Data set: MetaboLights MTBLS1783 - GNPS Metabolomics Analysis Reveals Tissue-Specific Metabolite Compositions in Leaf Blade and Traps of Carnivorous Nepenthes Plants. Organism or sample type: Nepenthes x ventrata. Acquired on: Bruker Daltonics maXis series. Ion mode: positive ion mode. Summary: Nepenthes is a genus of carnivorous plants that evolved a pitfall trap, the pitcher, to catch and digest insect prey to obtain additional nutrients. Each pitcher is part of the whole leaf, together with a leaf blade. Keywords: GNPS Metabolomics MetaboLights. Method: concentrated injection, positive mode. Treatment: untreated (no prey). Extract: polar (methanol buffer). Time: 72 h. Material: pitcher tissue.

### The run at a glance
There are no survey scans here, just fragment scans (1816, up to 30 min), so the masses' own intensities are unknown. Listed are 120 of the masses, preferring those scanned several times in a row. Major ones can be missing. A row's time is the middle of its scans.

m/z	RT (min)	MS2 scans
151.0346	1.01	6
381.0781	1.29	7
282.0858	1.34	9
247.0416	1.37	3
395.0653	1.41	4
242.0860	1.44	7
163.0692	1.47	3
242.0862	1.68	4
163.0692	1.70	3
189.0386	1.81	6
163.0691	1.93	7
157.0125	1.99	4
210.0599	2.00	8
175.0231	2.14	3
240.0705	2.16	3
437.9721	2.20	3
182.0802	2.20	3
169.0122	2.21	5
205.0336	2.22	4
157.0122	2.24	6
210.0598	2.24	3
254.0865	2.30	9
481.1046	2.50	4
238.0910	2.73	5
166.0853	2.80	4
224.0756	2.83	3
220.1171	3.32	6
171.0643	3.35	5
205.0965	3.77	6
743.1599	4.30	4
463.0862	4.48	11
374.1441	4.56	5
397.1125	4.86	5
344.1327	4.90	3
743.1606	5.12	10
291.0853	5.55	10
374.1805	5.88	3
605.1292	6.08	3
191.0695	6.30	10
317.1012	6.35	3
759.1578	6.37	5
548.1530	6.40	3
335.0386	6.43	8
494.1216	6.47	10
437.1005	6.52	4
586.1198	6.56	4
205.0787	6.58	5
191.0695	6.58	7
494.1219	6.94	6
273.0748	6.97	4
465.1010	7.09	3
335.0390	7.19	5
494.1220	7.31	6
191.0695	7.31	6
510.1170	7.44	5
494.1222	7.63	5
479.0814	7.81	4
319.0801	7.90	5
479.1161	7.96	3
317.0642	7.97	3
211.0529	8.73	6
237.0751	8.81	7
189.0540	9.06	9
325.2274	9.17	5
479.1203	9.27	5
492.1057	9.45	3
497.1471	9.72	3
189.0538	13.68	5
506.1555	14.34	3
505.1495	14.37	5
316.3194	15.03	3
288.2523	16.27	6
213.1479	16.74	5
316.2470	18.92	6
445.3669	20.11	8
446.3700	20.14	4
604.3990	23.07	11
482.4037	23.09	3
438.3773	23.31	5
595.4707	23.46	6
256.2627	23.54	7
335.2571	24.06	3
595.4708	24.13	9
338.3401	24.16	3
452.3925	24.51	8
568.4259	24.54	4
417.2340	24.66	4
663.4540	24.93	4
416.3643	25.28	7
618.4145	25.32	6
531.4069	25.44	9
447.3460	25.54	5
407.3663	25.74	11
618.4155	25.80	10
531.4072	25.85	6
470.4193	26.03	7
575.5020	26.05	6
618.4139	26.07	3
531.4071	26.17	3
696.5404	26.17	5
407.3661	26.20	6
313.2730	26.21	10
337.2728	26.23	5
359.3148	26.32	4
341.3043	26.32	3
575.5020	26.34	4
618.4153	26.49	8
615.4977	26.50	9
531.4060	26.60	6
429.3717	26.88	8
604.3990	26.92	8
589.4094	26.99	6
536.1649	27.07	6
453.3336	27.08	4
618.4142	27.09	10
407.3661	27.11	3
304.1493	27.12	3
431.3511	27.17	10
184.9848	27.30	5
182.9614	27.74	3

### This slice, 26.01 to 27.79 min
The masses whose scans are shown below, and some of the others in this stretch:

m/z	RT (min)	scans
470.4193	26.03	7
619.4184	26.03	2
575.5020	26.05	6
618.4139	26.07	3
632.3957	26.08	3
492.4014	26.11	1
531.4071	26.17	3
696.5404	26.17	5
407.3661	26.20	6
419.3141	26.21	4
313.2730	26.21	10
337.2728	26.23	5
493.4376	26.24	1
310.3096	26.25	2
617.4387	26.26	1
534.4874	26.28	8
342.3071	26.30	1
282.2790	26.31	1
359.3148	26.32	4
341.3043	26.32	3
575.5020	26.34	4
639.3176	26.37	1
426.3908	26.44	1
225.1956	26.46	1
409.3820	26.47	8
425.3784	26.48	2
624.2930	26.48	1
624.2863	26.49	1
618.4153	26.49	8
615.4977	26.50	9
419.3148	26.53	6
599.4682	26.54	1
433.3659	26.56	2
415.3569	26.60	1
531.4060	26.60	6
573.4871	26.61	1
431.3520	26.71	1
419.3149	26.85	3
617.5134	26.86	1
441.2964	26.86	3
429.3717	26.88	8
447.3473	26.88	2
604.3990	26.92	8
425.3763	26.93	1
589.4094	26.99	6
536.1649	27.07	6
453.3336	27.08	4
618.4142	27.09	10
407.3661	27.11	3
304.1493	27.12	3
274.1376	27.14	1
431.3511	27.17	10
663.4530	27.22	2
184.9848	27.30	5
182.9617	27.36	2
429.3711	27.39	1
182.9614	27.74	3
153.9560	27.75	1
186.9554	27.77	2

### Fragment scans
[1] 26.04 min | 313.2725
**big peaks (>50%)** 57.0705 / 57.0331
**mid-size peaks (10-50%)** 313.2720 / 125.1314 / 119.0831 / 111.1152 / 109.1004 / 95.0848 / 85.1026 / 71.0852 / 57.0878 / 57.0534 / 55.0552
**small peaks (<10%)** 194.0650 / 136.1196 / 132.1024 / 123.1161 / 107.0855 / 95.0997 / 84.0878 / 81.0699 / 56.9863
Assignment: Ion formula C19H37O3+; adduct and structure open. Class: Glycerolipids.
Annotated peaks: 57.0331 C3H5O+ | 57.0705 C4H9+ | 71.0852 C5H11+ | 81.0699 C6H9+ | 95.0848 C7H11+ | 107.0855 C8H11+ | 109.1004 C8H13+ | 123.1161 C9H15+ | 125.1314 C9H17+ | 313.2720 precursor

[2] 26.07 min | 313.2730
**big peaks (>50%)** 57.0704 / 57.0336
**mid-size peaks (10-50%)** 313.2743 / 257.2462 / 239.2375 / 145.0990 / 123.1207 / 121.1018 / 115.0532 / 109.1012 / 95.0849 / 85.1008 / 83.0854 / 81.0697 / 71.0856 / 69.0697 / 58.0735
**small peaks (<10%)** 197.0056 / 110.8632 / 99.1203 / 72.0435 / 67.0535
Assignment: Ion formula C19H37O3+; adduct and structure open. Class: Glycerolipids.
Annotated peaks: 57.0336 C3H5O+ | 57.0704 C4H9+ | 67.0535 C5H7+ | 69.0697 C5H9+ | 71.0856 C5H11+ | 81.0697 C6H9+ | 83.0854 C6H11+ | 85.1008 C6H13+ | 95.0849 C7H11+ | 109.1012 C8H13+ | 121.1018 C9H13+ | 239.2375 C16H31O+ | 257.2462 C16H33O2+ | 313.2743 precursor

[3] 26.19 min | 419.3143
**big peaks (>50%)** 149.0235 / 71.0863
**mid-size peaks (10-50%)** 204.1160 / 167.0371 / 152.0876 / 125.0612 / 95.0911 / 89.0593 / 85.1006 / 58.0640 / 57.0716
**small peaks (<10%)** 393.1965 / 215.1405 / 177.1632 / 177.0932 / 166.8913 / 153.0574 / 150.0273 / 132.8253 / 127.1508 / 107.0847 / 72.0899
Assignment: C26H43O4+; most likely C26H42O4 as [M+H]+. No structure assigned. Class: Benzene and substituted derivatives.
Possible structures for C26H42O4 [M+H]+ (probability): Diisononyl phthalate, CC(C)CCCCCCOC(=O)c1ccccc1C(=O)OCCCCCCC(C)C, p=10% | Maxacalcitol, C=C1C(=CC=C2CCCC3(C)C2CCC3C(C)OCCC(C)(C)O)CC(O)CC1O, p=8% | Octyl decyl phthalate, CCCCCCCCCCOC(=O)c1ccccc1C(=O)OCCCCCCCC, p=5% | CCCC(C)CC(C)COC(=O)c1ccccc1C(=O)OCCCC(C)CC(C)C, p=4% | Dinonyl phthalate, CCCCCCCCCOC(=O)c1ccccc1C(=O)OCCCCCCCCC, p=4% | something else, p=69%
Annotated peaks: 71.0863 C5H11+ | 85.1006 C6H13+ | 107.0847 C8H11+ | 149.0235 C8H5O3+ | 177.1632 C13H21+

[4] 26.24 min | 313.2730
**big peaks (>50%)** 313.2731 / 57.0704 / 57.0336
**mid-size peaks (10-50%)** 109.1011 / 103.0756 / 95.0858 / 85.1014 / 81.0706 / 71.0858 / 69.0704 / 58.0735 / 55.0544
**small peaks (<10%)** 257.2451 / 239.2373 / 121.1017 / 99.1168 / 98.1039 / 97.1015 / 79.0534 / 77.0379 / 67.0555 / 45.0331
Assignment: Ion formula C19H37O3+; adduct and structure open. Class: Glycerolipids.
Annotated peaks: 45.0331 C2H5O+ | 55.0544 C4H7+ | 57.0336 C3H5O+ | 57.0704 C4H9+ | 69.0704 C5H9+ | 71.0858 C5H11+ | 77.0379 C6H5+ | 79.0534 C6H7+ | 81.0706 C6H9+ | 85.1014 C6H13+ | 95.0858 C7H11+ | 97.1015 C7H13+ | 99.1168 C7H15+ | 103.0756 C5H11O2+ | 109.1011 C8H13+ | 121.1017 C9H13+ | 239.2373 C16H31O+ | 313.2731 precursor

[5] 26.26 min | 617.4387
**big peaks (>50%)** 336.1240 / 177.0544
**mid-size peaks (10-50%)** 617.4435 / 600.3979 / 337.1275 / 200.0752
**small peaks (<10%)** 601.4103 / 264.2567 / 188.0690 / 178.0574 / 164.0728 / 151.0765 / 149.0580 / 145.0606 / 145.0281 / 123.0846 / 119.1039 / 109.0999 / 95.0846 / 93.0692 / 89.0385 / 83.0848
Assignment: Ion formula probably C37H61O7+. This scan alone may not settle the call.

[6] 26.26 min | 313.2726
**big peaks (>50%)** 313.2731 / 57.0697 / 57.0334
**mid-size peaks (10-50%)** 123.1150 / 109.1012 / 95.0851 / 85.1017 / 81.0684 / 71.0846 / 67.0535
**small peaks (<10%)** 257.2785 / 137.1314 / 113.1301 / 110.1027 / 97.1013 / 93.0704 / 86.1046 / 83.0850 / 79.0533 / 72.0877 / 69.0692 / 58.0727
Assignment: Ion formula C19H37O3+; adduct and structure open. Class: Glycerolipids.
Annotated peaks: 57.0334 C3H5O+ | 57.0697 C4H9+ | 67.0535 C5H7+ | 69.0692 C5H9+ | 71.0846 C5H11+ | 79.0533 C6H7+ | 83.0850 C6H11+ | 85.1017 C6H13+ | 93.0704 C7H9+ | 95.0851 C7H11+ | 97.1013 C7H13+ | 109.1012 C8H13+ | 137.1314 C10H17+ | 313.2731 precursor

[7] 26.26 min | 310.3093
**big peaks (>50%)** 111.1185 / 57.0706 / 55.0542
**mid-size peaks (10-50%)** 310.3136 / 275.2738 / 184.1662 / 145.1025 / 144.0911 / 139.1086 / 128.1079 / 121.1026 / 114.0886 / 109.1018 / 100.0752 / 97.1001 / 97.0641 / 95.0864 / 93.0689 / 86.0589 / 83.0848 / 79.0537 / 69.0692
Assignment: A weak lead: FA 20:1 amide, C20H39NO, [M+H]+.
Annotated peaks: 55.0542 C4H7+ | 57.0706 C4H9+ | 69.0692 C5H9+ | 79.0537 C6H7+ | 83.0848 C6H11+ | 93.0689 C7H9+ | 97.0641 C6H9O+ | 97.1001 C7H13+ | 100.0752 C5H10NO+ | 109.1018 C8H13+ | 275.2738 C20H35+ | 310.3136 precursor

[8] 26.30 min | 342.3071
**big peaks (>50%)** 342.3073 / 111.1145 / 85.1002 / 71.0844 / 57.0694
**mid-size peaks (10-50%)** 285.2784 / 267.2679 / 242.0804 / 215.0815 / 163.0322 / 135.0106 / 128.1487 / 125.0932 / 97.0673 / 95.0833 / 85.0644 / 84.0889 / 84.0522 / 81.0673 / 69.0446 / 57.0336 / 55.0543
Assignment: Ion formula probably C21H41O3+. What was isolated is the M+1 isotope of that ion.

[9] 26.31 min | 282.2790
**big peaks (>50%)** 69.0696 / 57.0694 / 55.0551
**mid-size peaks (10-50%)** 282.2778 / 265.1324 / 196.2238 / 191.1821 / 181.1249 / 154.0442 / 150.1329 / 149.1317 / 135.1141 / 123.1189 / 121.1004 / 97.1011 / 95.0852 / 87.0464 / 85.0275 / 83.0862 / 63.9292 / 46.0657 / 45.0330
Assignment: Ion formula C18H36NO+; adduct and structure open.
Annotated peaks: 45.0330 C2H5O+ | 46.0657 C2H8N+ | 55.0551 C4H7+ | 57.0694 C4H9+ | 69.0696 C5H9+ | 83.0862 C6H11+ | 95.0852 C7H11+ | 97.1011 C7H13+ | 121.1004 C9H13+ | 149.1317 C11H17+ | 282.2778 precursor

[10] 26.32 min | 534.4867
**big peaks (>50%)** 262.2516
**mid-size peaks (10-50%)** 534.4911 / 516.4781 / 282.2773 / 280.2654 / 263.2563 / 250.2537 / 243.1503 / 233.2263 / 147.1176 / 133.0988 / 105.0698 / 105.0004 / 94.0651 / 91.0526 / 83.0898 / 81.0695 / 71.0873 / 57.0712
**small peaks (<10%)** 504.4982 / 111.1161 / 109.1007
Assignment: Ion formula C34H64NO3+; adduct and structure open.
Annotated peaks: 81.0695 C6H9+ | 94.0651 C6H8N+ | 105.0698 C8H9+ | 109.1007 C8H13+ | 111.1161 C8H15+ | 147.1176 C11H15+ | 233.2263 C17H29+ | 250.2537 C17H32N+ | 262.2516 C18H32N+ | 282.2773 C18H36NO+ | 516.4781 C34H62NO2+ | 534.4911 precursor

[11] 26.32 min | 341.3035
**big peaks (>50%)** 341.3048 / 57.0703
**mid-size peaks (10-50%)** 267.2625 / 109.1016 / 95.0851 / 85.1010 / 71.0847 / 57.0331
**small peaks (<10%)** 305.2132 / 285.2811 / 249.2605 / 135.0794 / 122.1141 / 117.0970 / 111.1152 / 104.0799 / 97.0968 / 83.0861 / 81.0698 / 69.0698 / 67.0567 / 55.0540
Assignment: Ion formula C21H41O3+; adduct and structure open. Class: Glycerolipids.
Annotated peaks: 55.0540 C4H7+ | 57.0331 C3H5O+ | 57.0703 C4H9+ | 69.0698 C5H9+ | 71.0847 C5H11+ | 81.0698 C6H9+ | 83.0861 C6H11+ | 85.1010 C6H13+ | 95.0851 C7H11+ | 109.1016 C8H13+ | 135.0794 C9H11O+ | 341.3048 precursor

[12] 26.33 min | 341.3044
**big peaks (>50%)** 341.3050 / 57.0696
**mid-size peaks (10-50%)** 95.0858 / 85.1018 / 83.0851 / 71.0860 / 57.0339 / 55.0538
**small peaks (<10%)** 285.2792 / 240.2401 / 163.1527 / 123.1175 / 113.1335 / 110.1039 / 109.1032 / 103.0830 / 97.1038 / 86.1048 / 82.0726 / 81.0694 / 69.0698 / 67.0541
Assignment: Ion formula C21H41O3+; adduct and structure open. Class: Glycerolipids.
Annotated peaks: 55.0538 C4H7+ | 57.0339 C3H5O+ | 57.0696 C4H9+ | 67.0541 C5H7+ | 69.0698 C5H9+ | 71.0860 C5H11+ | 81.0694 C6H9+ | 83.0851 C6H11+ | 85.1018 C6H13+ | 95.0858 C7H11+ | 123.1175 C9H15+ | 285.2792 C18H37O2+ | 341.3050 precursor

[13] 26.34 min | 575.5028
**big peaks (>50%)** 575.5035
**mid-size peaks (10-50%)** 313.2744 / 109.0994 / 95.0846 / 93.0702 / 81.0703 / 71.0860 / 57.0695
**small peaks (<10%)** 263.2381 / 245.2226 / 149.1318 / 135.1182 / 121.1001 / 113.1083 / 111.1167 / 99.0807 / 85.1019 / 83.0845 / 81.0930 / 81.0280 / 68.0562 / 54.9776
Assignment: Ion formula C37H67O4+; adduct and structure open.
Annotated peaks: 57.0695 C4H9+ | 71.0860 C5H11+ | 81.0703 C6H9+ | 83.0845 C6H11+ | 85.1019 C6H13+ | 93.0702 C7H9+ | 95.0846 C7H11+ | 99.0807 C6H11O+ | 111.1167 C8H15+ | 121.1001 C9H13+ | 149.1318 C11H17+ | 313.2744 C19H37O3+ | 575.5035 precursor

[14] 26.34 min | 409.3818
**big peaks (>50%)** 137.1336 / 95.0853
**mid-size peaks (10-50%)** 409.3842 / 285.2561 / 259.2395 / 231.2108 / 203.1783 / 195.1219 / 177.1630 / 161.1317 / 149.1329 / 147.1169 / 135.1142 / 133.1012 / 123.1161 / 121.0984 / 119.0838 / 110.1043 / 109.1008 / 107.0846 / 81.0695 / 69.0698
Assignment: Ion formula C30H49+; adduct and structure open.
Annotated peaks: 69.0698 C5H9+ | 81.0695 C6H9+ | 95.0853 C7H11+ | 107.0846 C8H11+ | 109.1008 C8H13+ | 123.1161 C9H15+ | 133.1012 C10H13+ | 147.1169 C11H15+ | 149.1329 C11H17+ | 161.1317 C12H17+ | 177.1630 C13H21+ | 203.1783 C15H23+ | 231.2108 C17H27+ | 285.2561 C21H33+ | 409.3842 precursor

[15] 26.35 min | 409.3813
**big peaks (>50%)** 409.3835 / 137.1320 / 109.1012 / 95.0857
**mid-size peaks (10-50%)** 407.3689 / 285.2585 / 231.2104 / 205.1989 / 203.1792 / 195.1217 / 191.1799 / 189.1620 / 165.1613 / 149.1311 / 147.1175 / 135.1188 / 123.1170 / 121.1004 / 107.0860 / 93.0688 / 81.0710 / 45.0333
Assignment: Ion formula C30H49+; adduct and structure open.
Annotated peaks: 93.0688 C7H9+ | 95.0857 C7H11+ | 107.0860 C8H11+ | 109.1012 C8H13+ | 121.1004 C9H13+ | 123.1170 C9H15+ | 137.1320 C10H17+ | 147.1175 C11H15+ | 191.1799 C14H23+ | 203.1792 C15H23+ | 231.2104 C17H27+ | 285.2585 C21H33+ | 409.3835 precursor

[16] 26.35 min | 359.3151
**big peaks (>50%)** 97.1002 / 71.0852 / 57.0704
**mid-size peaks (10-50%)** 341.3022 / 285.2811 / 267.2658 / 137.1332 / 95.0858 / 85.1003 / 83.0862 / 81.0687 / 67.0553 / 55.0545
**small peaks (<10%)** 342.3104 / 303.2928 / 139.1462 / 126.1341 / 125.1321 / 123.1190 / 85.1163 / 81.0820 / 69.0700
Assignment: C21H42O4, [M+H]+: MG 18:0 or an isomer (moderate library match). (monoacylglycerol).
Annotated peaks: 55.0545 C4H7+ | 57.0704 C4H9+ | 69.0700 C5H9+ | 71.0852 C5H11+ | 83.0862 C6H11+ | 85.1003 C6H13+ | 95.0858 C7H11+ | 97.1002 C7H13+ | 125.1321 C9H17+ | 137.1332 C10H17+

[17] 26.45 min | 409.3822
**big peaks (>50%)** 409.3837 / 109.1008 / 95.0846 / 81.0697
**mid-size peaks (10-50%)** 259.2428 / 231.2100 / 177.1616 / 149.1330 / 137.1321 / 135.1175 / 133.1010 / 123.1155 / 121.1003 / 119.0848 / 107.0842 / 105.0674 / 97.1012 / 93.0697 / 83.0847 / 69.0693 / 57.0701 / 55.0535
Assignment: Ion formula C30H49+; adduct and structure open.
Annotated peaks: 55.0535 C4H7+ | 57.0701 C4H9+ | 69.0693 C5H9+ | 81.0697 C6H9+ | 83.0847 C6H11+ | 93.0697 C7H9+ | 95.0846 C7H11+ | 97.1012 C7H13+ | 109.1008 C8H13+ | 119.0848 C9H11+ | 121.1003 C9H13+ | 133.1010 C10H13+ | 135.1175 C10H15+ | 137.1321 C10H17+ | 149.1330 C11H17+ | 231.2100 C17H27+ | 259.2428 C19H31+ | 409.3837 precursor

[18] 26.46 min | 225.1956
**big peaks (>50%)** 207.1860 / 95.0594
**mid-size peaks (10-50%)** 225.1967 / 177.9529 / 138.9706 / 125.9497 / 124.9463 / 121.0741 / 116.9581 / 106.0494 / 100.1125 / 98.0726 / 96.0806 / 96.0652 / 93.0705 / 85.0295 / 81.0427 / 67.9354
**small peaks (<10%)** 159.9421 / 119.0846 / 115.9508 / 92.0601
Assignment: C13H25N2O+; most likely C13H24N2O as [M+H]+. No structure assigned.
Annotated peaks: 93.0705 C7H9+ | 95.0594 C5H7N2+ | 96.0806 C6H10N+ | 100.1125 C6H14N+ | 119.0846 C9H11+ | 207.1860 C13H23N2+ | 225.1967 precursor

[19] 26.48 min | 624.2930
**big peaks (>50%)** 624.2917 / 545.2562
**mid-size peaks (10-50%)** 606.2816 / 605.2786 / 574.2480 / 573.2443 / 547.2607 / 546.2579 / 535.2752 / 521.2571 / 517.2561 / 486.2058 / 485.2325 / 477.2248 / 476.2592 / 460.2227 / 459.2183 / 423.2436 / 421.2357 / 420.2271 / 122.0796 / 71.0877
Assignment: Mass differences fit H2O to 606.2816.

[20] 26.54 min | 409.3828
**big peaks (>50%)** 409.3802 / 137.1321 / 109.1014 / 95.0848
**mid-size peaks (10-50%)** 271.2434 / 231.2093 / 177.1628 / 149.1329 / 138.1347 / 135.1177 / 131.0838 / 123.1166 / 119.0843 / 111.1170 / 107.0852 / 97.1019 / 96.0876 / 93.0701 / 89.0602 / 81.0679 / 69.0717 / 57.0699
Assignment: Ion formula C30H49+; adduct and structure open.
Annotated peaks: 57.0699 C4H9+ | 93.0701 C7H9+ | 95.0848 C7H11+ | 97.1019 C7H13+ | 107.0852 C8H11+ | 109.1014 C8H13+ | 111.1170 C8H15+ | 123.1166 C9H15+ | 137.1321 C10H17+ | 149.1329 C11H17+ | 177.1628 C13H21+ | 231.2093 C17H27+ | 409.3802 precursor

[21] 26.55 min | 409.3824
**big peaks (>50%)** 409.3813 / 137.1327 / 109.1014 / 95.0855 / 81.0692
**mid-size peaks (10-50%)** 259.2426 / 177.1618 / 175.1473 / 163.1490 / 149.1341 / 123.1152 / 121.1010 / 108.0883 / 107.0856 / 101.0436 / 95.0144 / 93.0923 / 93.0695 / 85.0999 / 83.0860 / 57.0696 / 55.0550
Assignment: Ion formula C30H49+; adduct and structure open.
Annotated peaks: 55.0550 C4H7+ | 57.0696 C4H9+ | 81.0692 C6H9+ | 83.0860 C6H11+ | 93.0695 C7H9+ | 95.0855 C7H11+ | 107.0856 C8H11+ | 109.1014 C8H13+ | 121.1010 C9H13+ | 137.1327 C10H17+ | 175.1473 C13H19+ | 259.2426 C19H31+ | 409.3813 precursor

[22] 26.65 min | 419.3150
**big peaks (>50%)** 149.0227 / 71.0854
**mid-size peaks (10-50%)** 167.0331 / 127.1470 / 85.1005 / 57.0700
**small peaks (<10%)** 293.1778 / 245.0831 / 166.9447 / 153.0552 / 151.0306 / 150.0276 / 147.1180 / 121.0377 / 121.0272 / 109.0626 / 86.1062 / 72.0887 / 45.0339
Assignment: C26H42O4, [M+H]+: Diisononyl phthalate or an isomer (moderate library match). CC(C)CCCCCCOC(=O)c1ccccc1C(=O)OCCCCCCC(C)C.
Annotated peaks: 57.0700 C4H9+ | 71.0854 C5H11+ | 85.1005 C6H13+ | 149.0227 C8H5O3+

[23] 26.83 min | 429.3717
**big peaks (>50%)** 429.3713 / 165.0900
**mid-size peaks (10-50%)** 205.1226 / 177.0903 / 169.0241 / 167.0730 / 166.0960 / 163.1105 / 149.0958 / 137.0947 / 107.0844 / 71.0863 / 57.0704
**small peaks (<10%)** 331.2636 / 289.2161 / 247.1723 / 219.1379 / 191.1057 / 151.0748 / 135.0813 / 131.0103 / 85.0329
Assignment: Ion formula C29H49O2+; adduct and structure open.
Annotated peaks: 57.0704 C4H9+ | 71.0863 C5H11+ | 149.0958 C10H13O+ | 151.0748 C9H11O2+ | 163.1105 C11H15O+ | 165.0900 C10H13O2+ | 177.0903 C11H13O2+ | 191.1057 C12H15O2+ | 205.1226 C13H17O2+ | 219.1379 C14H19O2+ | 289.2161 C19H29O2+ | 331.2636 C22H35O2+ | 429.3713 precursor

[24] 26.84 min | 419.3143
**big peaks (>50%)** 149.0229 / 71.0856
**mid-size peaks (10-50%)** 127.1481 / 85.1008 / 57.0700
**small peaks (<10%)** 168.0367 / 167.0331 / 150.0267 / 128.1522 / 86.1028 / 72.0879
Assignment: Level 3: related to the [M+H]+ ion of a known compound, CC(CC(=O)OCC=CCO)C1CCC2C3CCC4CC(O)CCC4(C)C3CCC12C, with -CH2 (-14.0157 Da). Likely C26H42O4, observed as [M+H]+. Reads as one CH2 fewer (demethylated form or lower homolog). The scaffold is a hypothesis.
Annotated peaks: 57.0700 C4H9+ | 71.0856 C5H11+ | 85.1008 C6H13+ | 127.1481 C9H19+ | 149.0229 C8H5O3+ | 167.0331 C8H7O4+

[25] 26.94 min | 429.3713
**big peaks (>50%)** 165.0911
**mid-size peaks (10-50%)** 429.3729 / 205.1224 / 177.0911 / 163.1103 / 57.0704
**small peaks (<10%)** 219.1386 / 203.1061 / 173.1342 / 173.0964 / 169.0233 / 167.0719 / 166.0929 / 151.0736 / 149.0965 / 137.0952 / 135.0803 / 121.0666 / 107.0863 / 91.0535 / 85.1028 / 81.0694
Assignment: Ion formula C29H49O2+; adduct and structure open. Class: Prenol lipids.
Possible structures for C29H48O2 [M+H]+ (probability): Cc1c(C)c2c(c(C)c1O)CCC(C)(C=CCC(C)CCCC(C)CCCC(C)C)O2, p=26% | something else, p=74%
Annotated peaks: 57.0704 C4H9+ | 81.0694 C6H9+ | 91.0535 C7H7+ | 107.0863 C8H11+ | 135.0803 C9H11O+ | 137.0952 C9H13O+ | 149.0965 C10H13O+ | 165.0911 C10H13O2+ | 173.0964 C12H13O+ | 177.0911 C11H13O2+ | 203.1061 C13H15O2+ | 205.1224 C13H17O2+ | 219.1386 C14H19O2+ | 429.3729 precursor

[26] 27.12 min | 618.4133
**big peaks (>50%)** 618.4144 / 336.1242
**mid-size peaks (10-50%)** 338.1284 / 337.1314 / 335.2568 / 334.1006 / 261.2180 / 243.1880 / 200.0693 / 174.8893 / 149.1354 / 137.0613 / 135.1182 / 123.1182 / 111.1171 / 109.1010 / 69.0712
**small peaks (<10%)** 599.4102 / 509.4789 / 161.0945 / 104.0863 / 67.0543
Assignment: Fragments with one fitting formula: 111.1171 C8H15+, 109.1010 C8H13+, 67.0543 C5H7+.

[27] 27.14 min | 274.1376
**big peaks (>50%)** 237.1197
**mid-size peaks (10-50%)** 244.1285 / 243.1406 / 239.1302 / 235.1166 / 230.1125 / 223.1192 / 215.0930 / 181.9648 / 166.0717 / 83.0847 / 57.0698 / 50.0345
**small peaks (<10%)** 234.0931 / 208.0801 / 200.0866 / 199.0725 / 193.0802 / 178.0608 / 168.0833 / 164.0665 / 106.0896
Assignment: Mass differences fit CH2O to 244.1285. Fragments with one fitting formula: 83.0847 C6H11+, 57.0698 C4H9+.

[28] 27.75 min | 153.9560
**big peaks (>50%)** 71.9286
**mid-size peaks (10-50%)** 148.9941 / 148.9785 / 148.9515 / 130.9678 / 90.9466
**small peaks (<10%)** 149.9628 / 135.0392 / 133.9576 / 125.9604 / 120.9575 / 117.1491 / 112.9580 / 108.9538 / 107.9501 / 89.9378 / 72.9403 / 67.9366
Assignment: Reads as inorganic or metal-containing ion.

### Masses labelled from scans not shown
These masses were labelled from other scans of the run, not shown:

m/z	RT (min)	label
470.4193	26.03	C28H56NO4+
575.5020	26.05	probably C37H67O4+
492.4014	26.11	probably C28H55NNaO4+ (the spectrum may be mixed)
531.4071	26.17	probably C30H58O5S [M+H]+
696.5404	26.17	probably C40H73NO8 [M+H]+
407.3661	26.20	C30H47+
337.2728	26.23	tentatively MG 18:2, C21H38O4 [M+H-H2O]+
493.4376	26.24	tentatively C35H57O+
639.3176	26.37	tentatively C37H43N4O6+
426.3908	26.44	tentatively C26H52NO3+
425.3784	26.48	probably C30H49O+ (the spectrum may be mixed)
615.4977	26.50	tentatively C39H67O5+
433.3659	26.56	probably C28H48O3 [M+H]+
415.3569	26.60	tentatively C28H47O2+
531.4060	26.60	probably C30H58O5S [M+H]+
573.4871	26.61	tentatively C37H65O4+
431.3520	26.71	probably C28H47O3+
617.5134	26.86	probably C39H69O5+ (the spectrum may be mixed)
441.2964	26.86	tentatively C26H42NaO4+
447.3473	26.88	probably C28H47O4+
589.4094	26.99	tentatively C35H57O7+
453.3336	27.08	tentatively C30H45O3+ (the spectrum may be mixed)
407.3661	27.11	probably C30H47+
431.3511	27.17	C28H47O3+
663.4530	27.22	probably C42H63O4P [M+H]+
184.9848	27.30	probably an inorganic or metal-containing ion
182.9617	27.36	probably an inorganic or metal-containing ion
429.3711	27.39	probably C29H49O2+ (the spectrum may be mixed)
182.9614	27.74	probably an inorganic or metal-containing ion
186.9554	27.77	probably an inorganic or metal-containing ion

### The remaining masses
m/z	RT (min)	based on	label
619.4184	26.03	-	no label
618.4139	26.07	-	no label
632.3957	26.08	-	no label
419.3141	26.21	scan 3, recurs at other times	probably C26H42O4 [M+H]+ (perhaps background, or a peak's tail)
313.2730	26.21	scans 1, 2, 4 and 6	C19H37O3+
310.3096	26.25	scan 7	tentatively FA 20:1 amide, C20H39NO [M+H]+
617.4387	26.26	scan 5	tentatively C37H61O7+
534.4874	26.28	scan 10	C34H64NO3+
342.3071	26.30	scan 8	perhaps an isotope peak of C21H41O3+
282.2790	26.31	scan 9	C18H36NO+
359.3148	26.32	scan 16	tentatively MG 18:0 or an isomer, C21H42O4 [M+H]+
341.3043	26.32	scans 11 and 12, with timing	probably [M+H-H2O]+ of the molecule that gives 359.3148 (tentatively MG 18:0 or an isomer)
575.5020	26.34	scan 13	C37H67O4+
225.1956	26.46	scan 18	probably C13H24N2O [M+H]+
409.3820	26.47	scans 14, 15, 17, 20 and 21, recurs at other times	C30H49+ (perhaps background, or a peak's tail)
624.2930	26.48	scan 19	no label
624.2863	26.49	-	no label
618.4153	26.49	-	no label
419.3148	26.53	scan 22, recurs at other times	tentatively Diisononyl phthalate or an isomer, C26H42O4 [M+H]+, usually a lab contaminant (perhaps background, or a peak's tail)
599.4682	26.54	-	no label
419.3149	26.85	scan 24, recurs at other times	probably C26H42O4 [M+H]+ (perhaps background, or a peak's tail)
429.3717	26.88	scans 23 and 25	C29H49O2+
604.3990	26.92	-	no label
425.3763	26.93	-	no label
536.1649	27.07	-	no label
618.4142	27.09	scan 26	no label
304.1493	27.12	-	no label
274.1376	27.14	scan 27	no label
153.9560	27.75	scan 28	probably an inorganic or metal-containing ion

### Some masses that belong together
- At 26.32 min, 2 masses probably come from one molecule, tentatively MG 18:0 or an isomer (C21H42O4): 359.3148 [M+H]+ and 341.3043 [M+H-H2O]+.